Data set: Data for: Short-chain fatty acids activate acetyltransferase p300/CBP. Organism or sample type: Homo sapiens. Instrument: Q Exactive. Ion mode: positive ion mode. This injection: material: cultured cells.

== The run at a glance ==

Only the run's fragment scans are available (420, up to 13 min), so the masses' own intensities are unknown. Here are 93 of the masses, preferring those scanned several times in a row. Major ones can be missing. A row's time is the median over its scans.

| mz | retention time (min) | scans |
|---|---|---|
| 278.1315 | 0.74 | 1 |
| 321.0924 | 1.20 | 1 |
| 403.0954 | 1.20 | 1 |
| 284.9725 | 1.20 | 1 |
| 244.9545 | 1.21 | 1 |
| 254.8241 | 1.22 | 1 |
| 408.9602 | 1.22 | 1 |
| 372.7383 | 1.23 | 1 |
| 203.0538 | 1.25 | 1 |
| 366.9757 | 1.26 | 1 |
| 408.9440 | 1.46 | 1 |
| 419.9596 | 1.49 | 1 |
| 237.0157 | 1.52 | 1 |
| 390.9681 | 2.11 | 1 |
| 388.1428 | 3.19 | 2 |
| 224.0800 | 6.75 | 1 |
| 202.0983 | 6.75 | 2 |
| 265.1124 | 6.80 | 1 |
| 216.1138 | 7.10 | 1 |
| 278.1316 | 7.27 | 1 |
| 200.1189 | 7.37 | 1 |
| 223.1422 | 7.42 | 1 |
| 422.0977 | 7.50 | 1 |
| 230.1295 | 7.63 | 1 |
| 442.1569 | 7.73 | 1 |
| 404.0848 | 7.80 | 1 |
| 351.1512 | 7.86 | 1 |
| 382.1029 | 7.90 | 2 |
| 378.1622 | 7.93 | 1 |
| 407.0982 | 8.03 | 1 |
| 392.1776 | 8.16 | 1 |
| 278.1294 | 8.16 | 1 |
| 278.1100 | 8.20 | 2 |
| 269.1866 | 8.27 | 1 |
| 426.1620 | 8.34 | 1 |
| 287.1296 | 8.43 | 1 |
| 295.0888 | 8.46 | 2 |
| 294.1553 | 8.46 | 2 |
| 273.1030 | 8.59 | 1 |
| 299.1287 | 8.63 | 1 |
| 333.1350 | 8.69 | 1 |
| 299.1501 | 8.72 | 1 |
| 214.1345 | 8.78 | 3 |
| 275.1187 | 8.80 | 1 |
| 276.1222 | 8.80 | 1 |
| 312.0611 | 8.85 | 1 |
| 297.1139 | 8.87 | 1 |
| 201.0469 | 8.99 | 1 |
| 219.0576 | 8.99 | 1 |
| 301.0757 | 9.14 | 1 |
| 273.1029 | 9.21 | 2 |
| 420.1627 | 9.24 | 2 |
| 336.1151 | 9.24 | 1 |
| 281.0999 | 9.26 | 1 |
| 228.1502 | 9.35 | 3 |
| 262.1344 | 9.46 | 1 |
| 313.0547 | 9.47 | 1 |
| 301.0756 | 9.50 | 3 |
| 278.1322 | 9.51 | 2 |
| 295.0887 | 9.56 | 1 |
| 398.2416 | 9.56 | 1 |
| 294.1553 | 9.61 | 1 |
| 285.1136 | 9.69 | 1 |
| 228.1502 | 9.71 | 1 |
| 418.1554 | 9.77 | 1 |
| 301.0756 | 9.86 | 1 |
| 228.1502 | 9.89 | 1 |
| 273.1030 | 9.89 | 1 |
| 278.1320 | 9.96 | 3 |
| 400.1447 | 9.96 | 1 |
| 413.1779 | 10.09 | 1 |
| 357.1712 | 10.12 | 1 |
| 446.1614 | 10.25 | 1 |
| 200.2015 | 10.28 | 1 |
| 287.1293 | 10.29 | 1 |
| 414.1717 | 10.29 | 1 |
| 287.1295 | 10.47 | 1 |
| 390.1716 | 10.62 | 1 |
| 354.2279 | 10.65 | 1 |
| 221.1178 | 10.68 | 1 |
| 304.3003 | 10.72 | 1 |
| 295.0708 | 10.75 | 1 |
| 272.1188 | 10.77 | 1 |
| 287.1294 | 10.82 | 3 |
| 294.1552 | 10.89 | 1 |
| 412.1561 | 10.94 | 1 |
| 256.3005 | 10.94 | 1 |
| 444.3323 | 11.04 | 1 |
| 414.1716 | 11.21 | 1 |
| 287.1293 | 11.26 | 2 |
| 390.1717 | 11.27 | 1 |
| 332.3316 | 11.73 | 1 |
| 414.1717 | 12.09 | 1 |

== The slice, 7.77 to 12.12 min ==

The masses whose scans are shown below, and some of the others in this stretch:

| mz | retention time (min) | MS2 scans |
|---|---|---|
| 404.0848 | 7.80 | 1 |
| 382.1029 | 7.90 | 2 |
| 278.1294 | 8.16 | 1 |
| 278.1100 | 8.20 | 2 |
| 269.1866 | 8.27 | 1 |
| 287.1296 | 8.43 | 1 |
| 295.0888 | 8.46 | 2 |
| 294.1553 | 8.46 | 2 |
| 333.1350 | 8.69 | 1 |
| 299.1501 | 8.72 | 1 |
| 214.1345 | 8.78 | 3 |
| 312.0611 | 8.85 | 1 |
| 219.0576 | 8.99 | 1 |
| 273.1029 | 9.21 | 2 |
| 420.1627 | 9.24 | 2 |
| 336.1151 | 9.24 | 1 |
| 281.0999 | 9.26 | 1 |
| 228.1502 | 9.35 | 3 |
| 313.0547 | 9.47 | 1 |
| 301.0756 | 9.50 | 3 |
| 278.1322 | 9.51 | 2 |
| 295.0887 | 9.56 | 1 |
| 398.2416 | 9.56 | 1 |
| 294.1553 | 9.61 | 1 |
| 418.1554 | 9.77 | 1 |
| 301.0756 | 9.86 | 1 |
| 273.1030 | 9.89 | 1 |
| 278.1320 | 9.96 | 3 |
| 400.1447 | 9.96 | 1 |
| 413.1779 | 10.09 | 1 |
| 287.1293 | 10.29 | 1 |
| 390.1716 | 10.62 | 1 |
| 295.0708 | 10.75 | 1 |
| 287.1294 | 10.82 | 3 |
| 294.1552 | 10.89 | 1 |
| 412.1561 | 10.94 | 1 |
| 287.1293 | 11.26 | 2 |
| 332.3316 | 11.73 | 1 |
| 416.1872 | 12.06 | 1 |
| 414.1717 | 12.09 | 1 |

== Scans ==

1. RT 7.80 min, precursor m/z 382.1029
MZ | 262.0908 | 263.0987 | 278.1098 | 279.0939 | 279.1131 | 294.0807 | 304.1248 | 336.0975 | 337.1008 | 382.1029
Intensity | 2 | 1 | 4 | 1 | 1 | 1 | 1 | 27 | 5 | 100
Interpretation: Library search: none. Ranked ion formulas (unconfirmed): C20H17FN3O2S+ 0.09. Mass differences fit CH2O2 to 336.0975.

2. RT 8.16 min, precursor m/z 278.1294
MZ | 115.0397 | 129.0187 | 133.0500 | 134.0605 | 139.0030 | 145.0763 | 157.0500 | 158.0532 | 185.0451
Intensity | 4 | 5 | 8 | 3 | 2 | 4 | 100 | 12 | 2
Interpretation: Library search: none. No formula scored well.

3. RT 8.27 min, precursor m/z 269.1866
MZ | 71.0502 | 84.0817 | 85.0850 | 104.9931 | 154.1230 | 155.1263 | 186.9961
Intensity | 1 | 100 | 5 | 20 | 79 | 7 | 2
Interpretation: Best ion formula, uncertain: C14H25N2O3+. Estimated probability 0.67. Class: Carboxylic acids and derivatives.
Annotated peaks: 154.1230 = C9H16NO+; 84.0817 = C5H10N+

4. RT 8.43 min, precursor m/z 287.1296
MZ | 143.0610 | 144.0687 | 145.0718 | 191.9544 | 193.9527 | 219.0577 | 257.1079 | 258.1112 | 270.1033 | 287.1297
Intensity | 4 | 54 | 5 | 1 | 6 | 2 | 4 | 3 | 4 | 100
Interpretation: Best ion formula, uncertain: C18H15N4+. Estimated probability 0.64.
Annotated peaks: 287.1297 = precursor; 270.1033 = C18H12N3+ loss of NH3; 144.0687 = C9H8N2+•; 143.0610 = C9H7N2+

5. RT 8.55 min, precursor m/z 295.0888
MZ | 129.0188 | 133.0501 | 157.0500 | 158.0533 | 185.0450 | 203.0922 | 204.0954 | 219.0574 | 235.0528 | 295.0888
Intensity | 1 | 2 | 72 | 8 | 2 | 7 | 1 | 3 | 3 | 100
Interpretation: Composition C18H16O2P+; not identified further. A better scan would help confirm this.

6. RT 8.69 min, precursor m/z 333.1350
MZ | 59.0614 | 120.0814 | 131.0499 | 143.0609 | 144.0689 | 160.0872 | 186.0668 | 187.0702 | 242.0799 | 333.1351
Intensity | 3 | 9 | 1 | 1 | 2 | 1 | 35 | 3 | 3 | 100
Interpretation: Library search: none. Ranked ion formulas (unconfirmed): C19H17N4O2+ 0.22. By mass alone: 120.0814 C8H10N+.

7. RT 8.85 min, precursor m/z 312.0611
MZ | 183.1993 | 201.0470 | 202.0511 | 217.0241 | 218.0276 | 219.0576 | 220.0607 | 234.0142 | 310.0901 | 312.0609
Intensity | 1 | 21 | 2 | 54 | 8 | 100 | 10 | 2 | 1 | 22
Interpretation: Best ion formula, uncertain: C17H15NOPS+. Some main peaks are unassigned, so the spectrum may be mixed.

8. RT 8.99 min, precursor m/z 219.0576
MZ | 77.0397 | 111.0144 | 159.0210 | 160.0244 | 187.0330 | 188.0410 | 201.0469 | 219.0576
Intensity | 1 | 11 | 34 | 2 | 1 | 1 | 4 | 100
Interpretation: Best ion formula, uncertain: C12H12O2P+.

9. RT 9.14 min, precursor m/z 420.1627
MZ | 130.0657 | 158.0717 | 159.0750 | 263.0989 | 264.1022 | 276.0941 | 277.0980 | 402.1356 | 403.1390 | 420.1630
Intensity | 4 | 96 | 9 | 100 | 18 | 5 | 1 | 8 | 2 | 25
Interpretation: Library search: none. Ranked ion formulas (unconfirmed): C20H27ClN5OS+ 0.20. By mass alone: 158.0717 C9H8N3+.

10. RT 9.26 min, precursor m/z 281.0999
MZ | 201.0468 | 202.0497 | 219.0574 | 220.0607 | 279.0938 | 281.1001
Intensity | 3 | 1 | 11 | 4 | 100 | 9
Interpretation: Best ion formula, uncertain: C12H18NaO6+. This ion alone may not settle the call. Some main peaks are unassigned, so the spectrum may be mixed.

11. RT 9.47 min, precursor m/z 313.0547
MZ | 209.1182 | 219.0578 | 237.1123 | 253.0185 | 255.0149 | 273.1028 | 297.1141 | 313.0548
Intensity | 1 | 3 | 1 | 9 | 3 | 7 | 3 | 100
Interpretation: Best ion formula, uncertain: C18H15ClOP+.

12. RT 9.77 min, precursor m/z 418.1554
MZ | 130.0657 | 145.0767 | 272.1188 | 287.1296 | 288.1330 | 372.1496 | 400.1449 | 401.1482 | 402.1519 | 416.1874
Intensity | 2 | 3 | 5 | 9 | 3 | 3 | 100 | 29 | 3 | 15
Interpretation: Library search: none. No formula scored well. Mass differences fit H2O to 400.1449.

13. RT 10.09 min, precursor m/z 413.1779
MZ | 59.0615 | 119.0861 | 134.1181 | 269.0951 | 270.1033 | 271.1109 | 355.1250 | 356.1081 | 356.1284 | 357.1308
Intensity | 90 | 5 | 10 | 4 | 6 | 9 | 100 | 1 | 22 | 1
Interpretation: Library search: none. No formula scored well. By mass alone: 134.1181 C6H16NO2+, 119.0861 C9H11+.

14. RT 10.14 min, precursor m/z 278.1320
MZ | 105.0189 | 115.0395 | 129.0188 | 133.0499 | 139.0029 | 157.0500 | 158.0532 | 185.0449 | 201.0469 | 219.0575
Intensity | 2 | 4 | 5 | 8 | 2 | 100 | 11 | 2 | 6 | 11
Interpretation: Likely Triethyl citrate, CCOC(=O)CC(O)(CC(=O)OCC)C(=O)OCC (C12H20O7, [M+H]+). Estimated probability 0.85. Class: Carboxylic acids and derivatives. What was isolated is the M+1 isotope of that ion.

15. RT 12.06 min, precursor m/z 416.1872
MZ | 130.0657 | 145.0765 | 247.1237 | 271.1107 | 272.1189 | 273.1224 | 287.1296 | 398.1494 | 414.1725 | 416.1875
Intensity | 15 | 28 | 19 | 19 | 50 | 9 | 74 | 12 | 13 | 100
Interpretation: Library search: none. No formula scored well. By mass alone: 145.0765 C9H9N2+, 130.0657 C9H8N+.

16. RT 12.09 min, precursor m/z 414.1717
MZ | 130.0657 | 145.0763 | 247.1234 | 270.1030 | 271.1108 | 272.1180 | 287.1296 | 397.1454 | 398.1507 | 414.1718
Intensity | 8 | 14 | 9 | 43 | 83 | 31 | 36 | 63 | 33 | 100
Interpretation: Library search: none. No formula scored well. Mass differences fit NH3 to 397.1454. By mass alone: 145.0763 C9H9N2+, 130.0657 C9H8N+.

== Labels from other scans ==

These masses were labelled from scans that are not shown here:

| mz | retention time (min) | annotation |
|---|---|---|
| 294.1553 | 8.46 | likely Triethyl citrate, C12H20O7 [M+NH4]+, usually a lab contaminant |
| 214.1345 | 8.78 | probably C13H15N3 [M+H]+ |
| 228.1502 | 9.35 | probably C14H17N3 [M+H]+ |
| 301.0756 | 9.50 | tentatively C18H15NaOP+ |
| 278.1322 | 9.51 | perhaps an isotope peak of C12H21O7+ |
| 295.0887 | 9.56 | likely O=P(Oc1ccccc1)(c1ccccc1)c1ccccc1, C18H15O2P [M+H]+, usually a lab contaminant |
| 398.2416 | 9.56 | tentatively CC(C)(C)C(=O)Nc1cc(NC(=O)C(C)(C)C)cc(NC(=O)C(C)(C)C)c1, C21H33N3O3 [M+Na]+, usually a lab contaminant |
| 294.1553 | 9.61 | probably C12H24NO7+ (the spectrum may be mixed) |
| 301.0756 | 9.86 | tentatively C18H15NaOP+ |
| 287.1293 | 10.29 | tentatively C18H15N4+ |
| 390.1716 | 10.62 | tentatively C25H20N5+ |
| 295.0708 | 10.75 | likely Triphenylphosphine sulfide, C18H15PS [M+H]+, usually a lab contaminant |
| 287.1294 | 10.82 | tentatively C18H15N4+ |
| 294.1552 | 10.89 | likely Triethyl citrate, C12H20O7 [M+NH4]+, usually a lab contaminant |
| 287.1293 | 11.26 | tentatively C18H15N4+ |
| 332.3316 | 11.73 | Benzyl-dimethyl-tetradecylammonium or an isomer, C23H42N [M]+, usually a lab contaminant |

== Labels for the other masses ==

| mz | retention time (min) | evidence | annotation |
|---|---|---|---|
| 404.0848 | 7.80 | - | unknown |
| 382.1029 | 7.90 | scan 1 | unknown |
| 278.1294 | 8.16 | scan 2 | unknown |
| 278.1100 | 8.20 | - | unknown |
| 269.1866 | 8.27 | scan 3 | tentatively C14H25N2O3+ |
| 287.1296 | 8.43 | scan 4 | tentatively C18H15N4+ |
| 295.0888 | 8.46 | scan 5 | probably C18H16O2P+ |
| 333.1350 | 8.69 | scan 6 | unknown |
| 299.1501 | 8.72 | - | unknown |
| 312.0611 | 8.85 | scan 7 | tentatively C17H15NOPS+ (the spectrum may be mixed) |
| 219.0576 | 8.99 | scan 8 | tentatively C12H12O2P+ |
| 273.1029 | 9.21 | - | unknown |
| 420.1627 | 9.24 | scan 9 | unknown |
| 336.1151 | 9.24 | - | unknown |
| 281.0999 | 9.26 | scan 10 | tentatively C12H18NaO6+ (the spectrum may be mixed) |
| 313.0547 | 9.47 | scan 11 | tentatively C18H15ClOP+ |
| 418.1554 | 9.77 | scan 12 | unknown |
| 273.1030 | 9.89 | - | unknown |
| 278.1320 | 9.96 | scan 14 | perhaps an isotope peak of C12H21O7+ |
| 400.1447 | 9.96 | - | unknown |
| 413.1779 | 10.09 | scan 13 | unknown |
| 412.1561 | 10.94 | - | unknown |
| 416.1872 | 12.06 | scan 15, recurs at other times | unknown (perhaps background, or a peak's tail) |
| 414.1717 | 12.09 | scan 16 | unknown |